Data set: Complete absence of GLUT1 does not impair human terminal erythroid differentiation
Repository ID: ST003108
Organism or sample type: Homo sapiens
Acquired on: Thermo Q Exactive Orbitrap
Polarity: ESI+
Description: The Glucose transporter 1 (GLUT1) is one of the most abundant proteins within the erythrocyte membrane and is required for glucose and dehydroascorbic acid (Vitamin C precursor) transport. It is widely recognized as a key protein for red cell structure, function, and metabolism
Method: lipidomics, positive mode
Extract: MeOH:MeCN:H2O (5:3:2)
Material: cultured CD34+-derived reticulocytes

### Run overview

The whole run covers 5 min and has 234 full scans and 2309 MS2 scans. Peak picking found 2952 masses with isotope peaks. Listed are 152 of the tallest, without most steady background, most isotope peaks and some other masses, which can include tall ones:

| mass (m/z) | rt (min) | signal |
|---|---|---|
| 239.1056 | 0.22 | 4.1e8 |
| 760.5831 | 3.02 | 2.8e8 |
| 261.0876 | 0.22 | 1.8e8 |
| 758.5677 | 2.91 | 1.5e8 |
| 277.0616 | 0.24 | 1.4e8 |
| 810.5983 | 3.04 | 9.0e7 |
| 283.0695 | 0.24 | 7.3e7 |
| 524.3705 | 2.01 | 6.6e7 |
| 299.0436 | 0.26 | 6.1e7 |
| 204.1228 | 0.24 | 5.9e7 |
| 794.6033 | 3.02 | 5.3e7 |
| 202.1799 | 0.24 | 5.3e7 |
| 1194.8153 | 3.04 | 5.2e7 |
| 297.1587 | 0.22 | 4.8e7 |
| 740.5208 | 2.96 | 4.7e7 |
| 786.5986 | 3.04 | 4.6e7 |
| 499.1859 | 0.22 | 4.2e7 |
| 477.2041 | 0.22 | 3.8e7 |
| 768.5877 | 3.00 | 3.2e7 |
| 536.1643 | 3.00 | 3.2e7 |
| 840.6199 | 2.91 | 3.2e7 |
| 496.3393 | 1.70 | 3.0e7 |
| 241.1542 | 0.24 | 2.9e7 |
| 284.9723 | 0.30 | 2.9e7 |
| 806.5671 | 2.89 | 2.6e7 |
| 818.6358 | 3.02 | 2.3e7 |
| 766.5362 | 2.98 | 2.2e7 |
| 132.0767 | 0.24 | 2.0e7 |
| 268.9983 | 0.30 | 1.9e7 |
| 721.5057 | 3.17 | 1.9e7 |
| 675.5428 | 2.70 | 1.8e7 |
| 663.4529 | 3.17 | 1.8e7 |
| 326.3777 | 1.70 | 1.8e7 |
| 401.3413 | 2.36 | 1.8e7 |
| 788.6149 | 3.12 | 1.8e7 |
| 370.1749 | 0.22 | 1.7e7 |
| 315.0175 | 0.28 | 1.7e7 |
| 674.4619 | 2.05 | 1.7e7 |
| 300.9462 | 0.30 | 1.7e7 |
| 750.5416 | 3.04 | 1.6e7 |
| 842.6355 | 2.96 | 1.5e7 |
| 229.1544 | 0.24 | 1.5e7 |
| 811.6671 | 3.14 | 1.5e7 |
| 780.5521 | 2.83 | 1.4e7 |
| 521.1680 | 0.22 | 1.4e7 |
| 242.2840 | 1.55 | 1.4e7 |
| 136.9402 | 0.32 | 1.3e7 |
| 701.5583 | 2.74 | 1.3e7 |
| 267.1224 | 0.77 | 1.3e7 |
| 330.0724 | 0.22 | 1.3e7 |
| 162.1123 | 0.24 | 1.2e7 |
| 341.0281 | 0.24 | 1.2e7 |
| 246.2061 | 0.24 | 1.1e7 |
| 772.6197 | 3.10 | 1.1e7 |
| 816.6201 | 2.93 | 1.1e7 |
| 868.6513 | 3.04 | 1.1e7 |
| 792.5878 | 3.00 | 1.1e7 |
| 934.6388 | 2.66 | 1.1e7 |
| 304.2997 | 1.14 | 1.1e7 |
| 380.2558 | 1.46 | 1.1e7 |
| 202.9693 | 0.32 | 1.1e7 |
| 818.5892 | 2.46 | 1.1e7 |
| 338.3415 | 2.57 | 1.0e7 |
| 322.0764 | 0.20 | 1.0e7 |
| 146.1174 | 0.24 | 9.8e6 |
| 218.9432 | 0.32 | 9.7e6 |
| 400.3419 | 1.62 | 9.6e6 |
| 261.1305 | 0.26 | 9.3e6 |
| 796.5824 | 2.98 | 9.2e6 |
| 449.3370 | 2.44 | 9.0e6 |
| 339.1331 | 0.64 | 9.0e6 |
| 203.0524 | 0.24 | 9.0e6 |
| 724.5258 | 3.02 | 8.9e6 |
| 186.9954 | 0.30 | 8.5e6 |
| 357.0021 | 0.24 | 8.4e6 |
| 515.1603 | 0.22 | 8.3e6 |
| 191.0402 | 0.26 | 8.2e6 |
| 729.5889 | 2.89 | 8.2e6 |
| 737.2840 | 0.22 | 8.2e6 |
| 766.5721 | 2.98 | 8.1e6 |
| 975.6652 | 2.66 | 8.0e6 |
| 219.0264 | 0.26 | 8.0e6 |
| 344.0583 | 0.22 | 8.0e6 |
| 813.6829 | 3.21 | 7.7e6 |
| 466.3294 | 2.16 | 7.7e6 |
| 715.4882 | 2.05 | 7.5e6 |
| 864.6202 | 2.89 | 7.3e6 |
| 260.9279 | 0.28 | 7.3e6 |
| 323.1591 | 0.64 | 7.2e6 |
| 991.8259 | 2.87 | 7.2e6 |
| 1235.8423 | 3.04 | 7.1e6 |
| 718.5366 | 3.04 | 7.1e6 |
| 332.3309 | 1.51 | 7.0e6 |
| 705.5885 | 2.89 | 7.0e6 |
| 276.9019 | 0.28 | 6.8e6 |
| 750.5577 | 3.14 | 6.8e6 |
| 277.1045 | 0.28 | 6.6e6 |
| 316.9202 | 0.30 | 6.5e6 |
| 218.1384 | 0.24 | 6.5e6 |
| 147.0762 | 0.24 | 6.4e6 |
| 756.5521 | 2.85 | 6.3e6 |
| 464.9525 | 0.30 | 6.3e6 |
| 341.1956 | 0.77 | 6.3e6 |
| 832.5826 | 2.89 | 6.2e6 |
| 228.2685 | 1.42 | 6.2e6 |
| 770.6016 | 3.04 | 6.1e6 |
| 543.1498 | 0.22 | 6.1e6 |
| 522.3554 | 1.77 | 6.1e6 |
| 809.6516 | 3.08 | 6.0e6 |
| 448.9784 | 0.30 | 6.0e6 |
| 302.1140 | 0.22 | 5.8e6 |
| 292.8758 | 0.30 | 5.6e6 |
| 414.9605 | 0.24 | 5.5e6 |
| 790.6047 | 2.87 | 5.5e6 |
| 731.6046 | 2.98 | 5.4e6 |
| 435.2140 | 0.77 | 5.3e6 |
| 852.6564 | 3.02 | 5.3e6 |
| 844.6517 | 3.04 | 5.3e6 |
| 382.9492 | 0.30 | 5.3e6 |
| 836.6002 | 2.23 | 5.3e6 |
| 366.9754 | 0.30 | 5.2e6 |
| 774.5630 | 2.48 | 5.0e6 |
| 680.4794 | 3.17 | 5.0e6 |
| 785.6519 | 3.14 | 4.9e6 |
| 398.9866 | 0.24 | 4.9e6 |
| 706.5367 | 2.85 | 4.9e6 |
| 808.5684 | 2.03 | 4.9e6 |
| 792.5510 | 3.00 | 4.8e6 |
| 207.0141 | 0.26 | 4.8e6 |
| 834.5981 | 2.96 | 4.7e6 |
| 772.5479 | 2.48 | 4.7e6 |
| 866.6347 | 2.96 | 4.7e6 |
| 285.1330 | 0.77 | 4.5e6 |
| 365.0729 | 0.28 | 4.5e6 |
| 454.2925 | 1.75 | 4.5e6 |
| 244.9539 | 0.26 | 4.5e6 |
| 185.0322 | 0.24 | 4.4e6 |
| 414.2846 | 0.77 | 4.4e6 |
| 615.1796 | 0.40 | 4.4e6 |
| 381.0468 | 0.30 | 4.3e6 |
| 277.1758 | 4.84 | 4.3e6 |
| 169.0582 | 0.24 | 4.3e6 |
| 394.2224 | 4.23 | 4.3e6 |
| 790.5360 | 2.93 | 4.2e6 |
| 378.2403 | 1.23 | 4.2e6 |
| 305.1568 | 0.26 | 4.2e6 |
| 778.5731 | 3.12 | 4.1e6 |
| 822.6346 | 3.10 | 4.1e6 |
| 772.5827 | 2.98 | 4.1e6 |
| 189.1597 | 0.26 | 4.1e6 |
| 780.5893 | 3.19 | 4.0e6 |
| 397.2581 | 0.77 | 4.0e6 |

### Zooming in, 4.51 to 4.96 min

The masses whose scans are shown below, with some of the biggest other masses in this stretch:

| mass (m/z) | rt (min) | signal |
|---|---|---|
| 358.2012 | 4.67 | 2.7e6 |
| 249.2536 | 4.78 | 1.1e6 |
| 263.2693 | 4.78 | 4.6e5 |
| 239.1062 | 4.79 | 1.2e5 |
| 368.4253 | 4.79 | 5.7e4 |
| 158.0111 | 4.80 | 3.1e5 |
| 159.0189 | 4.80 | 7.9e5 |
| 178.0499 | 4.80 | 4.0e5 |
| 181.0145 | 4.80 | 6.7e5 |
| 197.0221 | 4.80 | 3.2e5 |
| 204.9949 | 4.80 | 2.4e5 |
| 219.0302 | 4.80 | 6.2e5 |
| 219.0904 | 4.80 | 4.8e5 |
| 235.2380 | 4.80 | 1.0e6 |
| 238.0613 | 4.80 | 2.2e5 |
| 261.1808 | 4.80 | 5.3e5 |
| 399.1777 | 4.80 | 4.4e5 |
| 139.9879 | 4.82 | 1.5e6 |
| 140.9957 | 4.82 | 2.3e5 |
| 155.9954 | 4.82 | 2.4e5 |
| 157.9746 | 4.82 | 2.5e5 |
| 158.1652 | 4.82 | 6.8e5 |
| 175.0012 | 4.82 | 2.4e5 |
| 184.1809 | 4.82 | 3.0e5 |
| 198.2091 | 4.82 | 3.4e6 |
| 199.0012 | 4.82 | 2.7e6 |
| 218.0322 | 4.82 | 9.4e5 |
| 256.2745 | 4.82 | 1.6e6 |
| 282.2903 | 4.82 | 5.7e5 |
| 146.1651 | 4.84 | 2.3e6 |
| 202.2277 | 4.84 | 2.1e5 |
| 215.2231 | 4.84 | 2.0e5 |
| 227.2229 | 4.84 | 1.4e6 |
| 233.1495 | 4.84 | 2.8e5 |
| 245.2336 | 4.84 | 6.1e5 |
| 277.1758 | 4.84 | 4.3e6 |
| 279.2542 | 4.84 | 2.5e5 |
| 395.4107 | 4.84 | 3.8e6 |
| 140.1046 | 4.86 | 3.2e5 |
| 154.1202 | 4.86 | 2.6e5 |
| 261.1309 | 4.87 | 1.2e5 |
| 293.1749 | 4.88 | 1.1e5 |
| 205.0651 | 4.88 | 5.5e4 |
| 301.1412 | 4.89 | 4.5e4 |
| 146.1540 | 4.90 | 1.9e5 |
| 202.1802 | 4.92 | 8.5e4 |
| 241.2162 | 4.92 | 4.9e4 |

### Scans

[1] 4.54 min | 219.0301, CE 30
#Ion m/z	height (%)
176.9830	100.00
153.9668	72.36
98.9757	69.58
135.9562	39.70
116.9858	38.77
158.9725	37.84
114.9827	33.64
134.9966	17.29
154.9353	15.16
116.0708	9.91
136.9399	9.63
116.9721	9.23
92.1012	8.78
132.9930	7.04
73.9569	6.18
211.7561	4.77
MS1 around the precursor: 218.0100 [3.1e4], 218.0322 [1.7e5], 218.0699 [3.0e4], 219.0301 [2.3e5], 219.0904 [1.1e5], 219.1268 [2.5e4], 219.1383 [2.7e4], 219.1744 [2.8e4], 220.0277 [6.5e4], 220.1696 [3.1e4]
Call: Likely inorganic or metal-containing ion. The spectrum may be mixed.

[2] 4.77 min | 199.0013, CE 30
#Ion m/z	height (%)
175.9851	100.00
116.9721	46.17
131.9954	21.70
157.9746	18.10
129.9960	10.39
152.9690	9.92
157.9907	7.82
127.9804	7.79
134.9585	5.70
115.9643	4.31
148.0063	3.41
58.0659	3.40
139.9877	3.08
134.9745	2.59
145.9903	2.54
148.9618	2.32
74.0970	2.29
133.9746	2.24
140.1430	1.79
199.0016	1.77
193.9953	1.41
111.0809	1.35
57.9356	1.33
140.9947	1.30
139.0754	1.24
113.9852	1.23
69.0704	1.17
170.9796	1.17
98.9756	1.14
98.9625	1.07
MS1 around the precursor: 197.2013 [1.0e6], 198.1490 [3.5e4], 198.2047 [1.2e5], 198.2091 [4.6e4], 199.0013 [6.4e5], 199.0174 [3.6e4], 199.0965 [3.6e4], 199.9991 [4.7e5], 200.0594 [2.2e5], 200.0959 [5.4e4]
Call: Likely inorganic or metal-containing ion.

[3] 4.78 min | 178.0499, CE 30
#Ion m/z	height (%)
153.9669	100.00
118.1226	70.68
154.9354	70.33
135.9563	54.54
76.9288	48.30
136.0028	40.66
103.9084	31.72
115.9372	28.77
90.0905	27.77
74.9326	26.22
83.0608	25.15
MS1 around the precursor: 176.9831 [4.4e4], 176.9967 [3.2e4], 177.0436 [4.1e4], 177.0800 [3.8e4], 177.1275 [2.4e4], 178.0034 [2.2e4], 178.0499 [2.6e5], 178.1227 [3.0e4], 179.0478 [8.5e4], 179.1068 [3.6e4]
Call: Probably not a sample metabolite as such: nickel adduct ion, NiC6H16O2+.

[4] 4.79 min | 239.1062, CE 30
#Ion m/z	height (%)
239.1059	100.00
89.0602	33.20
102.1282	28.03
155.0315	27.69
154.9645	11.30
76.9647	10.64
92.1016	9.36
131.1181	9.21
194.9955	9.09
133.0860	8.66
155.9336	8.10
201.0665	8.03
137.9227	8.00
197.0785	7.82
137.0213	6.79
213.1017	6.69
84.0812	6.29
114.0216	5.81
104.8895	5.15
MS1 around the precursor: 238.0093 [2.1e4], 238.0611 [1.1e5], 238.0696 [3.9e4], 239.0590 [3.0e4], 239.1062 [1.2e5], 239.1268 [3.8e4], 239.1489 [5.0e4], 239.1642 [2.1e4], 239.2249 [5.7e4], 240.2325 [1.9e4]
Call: Ion formula probably C8H19N2O4S+. The call may need more than this one scan. The spectrum may be mixed.

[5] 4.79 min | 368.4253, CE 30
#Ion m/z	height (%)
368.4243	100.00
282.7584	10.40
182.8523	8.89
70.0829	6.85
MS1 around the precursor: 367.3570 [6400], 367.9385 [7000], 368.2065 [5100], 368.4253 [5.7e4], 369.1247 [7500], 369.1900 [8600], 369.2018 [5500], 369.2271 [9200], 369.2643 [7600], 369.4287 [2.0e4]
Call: Ion formula probably C25H54N+.

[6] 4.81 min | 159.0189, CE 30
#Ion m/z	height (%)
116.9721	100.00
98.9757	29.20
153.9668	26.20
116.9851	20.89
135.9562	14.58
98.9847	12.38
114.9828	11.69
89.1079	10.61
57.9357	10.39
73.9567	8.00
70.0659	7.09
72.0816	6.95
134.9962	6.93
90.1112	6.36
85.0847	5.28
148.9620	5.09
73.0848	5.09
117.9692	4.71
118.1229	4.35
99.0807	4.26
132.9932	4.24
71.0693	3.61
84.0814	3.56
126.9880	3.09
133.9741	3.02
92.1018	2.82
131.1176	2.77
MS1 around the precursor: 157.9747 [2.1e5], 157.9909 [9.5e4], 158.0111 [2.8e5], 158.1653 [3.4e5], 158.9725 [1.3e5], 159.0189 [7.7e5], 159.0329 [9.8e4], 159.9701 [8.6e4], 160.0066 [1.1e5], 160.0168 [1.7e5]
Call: Likely inorganic or metal-containing ion.

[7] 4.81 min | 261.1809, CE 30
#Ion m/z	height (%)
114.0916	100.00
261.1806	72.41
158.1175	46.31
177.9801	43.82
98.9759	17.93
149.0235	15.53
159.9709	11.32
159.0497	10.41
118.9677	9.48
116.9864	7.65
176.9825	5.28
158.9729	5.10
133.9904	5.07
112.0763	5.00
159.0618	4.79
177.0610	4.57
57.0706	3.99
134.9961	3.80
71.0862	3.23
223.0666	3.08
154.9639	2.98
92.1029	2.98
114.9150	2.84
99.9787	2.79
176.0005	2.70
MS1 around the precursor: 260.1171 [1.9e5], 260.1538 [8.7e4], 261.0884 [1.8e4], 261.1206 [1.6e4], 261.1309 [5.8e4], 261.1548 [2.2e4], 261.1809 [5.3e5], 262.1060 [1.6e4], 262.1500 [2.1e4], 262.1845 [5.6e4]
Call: Ion formula probably C12H25N2O4+. The call may need more than this one scan.
Assigned peaks:
112.0763 = C6H10NO+
114.0916 = C6H12NO+
158.1175 = C8H16NO2+
261.1806 = C12H25N2O4+ precursor

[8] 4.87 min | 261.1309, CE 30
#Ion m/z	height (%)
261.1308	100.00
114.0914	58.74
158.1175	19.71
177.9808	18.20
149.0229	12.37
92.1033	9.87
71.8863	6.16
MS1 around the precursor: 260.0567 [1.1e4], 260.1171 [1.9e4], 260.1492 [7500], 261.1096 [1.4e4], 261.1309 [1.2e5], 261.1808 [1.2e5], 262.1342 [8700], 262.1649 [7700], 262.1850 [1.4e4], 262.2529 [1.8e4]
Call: Ion formula C10H22NaO6+; adduct and structure open. This ion alone may not settle the call. The spectrum may be mixed.

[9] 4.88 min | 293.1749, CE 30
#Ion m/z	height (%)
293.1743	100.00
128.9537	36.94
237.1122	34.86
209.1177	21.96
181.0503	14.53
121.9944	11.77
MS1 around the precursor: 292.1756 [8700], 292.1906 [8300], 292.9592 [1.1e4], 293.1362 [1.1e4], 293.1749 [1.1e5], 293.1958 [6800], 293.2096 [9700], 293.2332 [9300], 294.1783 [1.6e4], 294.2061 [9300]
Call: Ion formula probably C17H25O4+. This scan alone may not settle the call.
Assigned peaks:
181.0503 = C9H9O4+
209.1177 = C12H17O3+ (C5H8O lost)
237.1122 = C13H17O4+ (C4H8 lost)
293.1743 = C17H25O4+ precursor

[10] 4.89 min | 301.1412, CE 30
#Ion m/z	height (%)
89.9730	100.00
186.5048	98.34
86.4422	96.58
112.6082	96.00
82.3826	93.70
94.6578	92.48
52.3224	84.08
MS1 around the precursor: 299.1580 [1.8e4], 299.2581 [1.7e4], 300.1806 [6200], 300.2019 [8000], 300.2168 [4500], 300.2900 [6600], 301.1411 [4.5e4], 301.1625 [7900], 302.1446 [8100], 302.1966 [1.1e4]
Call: Ion formula probably C16H22NaO4+. This ion alone may not settle the call. Much of the strong signal is not assigned to this ion.

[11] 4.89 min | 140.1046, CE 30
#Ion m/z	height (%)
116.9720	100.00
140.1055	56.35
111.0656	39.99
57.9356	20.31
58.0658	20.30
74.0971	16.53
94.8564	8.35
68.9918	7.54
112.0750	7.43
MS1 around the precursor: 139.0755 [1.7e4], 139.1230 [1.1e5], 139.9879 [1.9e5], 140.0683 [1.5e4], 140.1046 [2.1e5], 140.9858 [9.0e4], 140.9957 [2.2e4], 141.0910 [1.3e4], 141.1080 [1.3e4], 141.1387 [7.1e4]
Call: By mass alone: 74.0971 C4H12N+, 58.0658 C3H8N+. The spectrum may be mixed.

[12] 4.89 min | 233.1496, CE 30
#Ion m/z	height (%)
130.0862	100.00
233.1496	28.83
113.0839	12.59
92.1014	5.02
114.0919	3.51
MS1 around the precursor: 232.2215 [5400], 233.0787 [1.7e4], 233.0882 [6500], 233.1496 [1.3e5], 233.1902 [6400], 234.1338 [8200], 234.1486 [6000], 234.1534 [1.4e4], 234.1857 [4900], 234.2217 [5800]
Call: Likely formula C10H20N2O4 ([M+H]+, ion C10H21N2O4+).
Chance of each structure for C10H20N2O4 [M+H]+:
0.12 [O-][N+]1(CC[N+]2([O-])CCOCC2)CCOCC1 (in silico)
0.88 something else
Assigned peaks:
130.0862 = C6H12NO2+
233.1496 = C10H21N2O4+ precursor

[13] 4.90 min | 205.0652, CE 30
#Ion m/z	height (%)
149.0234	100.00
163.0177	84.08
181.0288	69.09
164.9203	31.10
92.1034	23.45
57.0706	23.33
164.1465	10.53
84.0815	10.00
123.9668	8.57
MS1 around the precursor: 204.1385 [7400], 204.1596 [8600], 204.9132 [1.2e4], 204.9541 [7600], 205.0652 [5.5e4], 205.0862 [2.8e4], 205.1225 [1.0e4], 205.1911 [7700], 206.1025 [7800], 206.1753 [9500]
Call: Losses from the precursor: C3H6 to 163.0177. By mass alone: 84.0815 C5H10N+, 57.0706 C4H9+. The spectrum may be mixed.

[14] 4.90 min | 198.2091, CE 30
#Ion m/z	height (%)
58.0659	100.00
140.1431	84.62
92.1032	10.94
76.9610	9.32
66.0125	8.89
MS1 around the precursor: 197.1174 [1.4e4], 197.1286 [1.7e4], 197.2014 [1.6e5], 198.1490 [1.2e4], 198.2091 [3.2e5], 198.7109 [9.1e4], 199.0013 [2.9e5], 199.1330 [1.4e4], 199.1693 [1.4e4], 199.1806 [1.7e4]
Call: Likely multiply charged ion. This ion alone may not settle the call.

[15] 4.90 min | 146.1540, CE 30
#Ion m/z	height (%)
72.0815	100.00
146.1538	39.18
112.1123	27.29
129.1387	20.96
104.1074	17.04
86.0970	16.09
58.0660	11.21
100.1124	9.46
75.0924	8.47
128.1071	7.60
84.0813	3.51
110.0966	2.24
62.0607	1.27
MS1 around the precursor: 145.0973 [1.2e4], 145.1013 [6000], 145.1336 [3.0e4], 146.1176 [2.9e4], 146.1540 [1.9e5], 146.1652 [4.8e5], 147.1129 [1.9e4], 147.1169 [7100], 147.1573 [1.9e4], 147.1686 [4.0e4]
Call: Likely formula C8H19NO ([M+H]+, ion C8H20NO+). The spectrum may be mixed.
Assigned peaks:
58.0660 = C3H8N+ (C5H12O lost)
72.0815 = C4H10N+ (C4H10O lost)
86.0970 = C5H12N+ (C3H8O lost)
100.1124 = C6H14N+ (C2H6O lost)
104.1074 = C5H14NO+ (C3H6 lost)
112.1123 = C7H14N+
146.1538 = C8H20NO+ precursor

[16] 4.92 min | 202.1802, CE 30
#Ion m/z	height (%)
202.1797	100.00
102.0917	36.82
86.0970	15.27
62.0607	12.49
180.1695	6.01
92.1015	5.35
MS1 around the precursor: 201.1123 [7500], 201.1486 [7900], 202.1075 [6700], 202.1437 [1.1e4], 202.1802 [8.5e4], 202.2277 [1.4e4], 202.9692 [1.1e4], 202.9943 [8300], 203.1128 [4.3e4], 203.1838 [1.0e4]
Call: [M+H]+ of C11H23NO2, probably 4-Hydroxy-1-(2-hydroxyethyl)-2,2,6,6-tetramethylpiperidine, CC1(C)CC(O)CC(C)(C)N1CCO.
Chance of each structure for C11H23NO2 [M+H]+:
0.80 4-Hydroxy-1-(2-hydroxyethyl)-2,2,6,6-tetramethylpiperidine, CC1(C)CC(O)CC(C)(C)N1CCO
0.20 something else
Assigned peaks:
62.0607 = C2H8NO+
86.0970 = C5H12N+
102.0917 = C5H12NO+
202.1797 = C11H24NO2+ precursor

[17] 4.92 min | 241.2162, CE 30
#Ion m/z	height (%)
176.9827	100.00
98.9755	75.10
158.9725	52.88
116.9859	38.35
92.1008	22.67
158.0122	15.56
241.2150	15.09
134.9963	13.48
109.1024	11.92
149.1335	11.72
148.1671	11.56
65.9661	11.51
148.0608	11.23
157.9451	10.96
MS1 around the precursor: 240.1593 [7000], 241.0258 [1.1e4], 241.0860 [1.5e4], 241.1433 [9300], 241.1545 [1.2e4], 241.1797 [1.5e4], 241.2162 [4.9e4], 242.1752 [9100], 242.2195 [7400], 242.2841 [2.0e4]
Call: No confident match or formula. The spectrum may be mixed.

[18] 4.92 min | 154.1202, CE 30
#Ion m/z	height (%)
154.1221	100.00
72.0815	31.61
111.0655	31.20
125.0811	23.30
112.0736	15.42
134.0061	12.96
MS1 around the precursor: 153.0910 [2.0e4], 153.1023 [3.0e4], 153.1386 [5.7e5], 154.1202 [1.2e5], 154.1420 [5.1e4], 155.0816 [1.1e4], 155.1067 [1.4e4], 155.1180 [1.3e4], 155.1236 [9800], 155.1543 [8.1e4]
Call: Ion formula probably C7H17NNaO+.
Chance of each structure for C7H17NO [M+Na]+:
0.29 N,N-diethylpropan-2-amine oxide, CC[N+]([O-])(CC)C(C)C
0.07 N,N-diethylpropan-1-amine oxide, CCC[N+]([O-])(CC)CC (in silico)
0.64 something else
Assigned peaks:
72.0815 = C4H10N+ (C3H7NaO lost)
112.0736 = C4H11NNaO+ (C3H6 lost)
154.1221 = C7H17NNaO+ precursor

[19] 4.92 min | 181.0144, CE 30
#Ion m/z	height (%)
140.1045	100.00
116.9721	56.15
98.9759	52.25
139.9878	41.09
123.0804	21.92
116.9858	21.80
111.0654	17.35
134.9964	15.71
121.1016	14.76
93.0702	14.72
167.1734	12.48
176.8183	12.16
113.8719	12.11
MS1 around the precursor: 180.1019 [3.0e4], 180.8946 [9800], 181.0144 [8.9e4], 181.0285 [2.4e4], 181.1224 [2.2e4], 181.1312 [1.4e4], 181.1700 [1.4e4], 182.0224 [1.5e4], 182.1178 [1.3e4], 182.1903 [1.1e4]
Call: Likely inorganic or metal-containing ion. This scan alone may not settle the call. The spectrum may be mixed.

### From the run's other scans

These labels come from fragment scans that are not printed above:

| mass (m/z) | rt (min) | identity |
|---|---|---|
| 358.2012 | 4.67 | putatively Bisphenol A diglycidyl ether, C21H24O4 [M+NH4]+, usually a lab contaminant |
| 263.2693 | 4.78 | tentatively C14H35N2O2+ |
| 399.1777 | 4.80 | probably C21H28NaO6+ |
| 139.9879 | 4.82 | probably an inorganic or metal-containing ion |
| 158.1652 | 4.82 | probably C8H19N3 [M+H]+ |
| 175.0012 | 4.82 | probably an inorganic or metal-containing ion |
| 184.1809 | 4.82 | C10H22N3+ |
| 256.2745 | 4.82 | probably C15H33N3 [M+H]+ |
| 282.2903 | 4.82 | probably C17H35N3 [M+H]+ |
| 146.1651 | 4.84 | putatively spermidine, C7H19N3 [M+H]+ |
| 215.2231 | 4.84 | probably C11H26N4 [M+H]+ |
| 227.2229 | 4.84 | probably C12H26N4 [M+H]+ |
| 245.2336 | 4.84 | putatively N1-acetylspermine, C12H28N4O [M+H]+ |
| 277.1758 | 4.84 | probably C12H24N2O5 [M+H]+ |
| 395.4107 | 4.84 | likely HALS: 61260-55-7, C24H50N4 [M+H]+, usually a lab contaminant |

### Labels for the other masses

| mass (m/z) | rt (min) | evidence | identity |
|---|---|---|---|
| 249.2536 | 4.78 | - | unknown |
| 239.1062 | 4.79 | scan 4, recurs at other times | tentatively C8H19N2O4S+ (the spectrum may be mixed) (perhaps background, or a peak's tail) |
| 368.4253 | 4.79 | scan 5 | tentatively C25H54N+ |
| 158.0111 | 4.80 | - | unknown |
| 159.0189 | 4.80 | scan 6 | probably an inorganic or metal-containing ion |
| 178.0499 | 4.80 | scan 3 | probably a nickel adduct ion |
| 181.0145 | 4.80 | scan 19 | probably an inorganic or metal-containing ion |
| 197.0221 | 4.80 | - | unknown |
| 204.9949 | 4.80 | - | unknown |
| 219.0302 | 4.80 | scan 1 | probably an inorganic or metal-containing ion |
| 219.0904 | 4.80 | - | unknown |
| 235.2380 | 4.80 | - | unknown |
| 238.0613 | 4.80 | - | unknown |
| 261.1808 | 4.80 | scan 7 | tentatively C12H25N2O4+ |
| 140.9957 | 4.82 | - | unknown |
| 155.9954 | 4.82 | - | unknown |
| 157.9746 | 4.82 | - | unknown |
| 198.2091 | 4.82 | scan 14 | probably a multiply charged ion |
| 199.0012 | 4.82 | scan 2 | probably an inorganic or metal-containing ion |
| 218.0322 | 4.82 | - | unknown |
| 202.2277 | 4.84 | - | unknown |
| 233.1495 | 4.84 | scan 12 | probably C10H20N2O4 [M+H]+ |
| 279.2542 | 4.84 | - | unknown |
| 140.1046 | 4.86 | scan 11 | unknown |
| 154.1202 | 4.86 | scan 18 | tentatively C7H17NNaO+ |
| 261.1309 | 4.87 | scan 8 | probably C10H22NaO6+ (the spectrum may be mixed) |
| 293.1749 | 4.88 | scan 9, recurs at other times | tentatively C17H25O4+ (perhaps background, or a peak's tail) |
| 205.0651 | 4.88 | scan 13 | unknown |
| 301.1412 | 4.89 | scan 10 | tentatively C16H22NaO4+ (the spectrum may be mixed) |
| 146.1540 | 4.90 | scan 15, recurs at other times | probably C8H19NO [M+H]+ (the spectrum may be mixed) (perhaps background, or a peak's tail) |
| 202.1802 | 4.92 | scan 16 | likely 4-Hydroxy-1-(2-hydroxyethyl)-2,2,6,6-tetramethylpiperidine, C11H23NO2 [M+H]+, usually a lab contaminant |
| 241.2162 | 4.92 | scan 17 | unknown |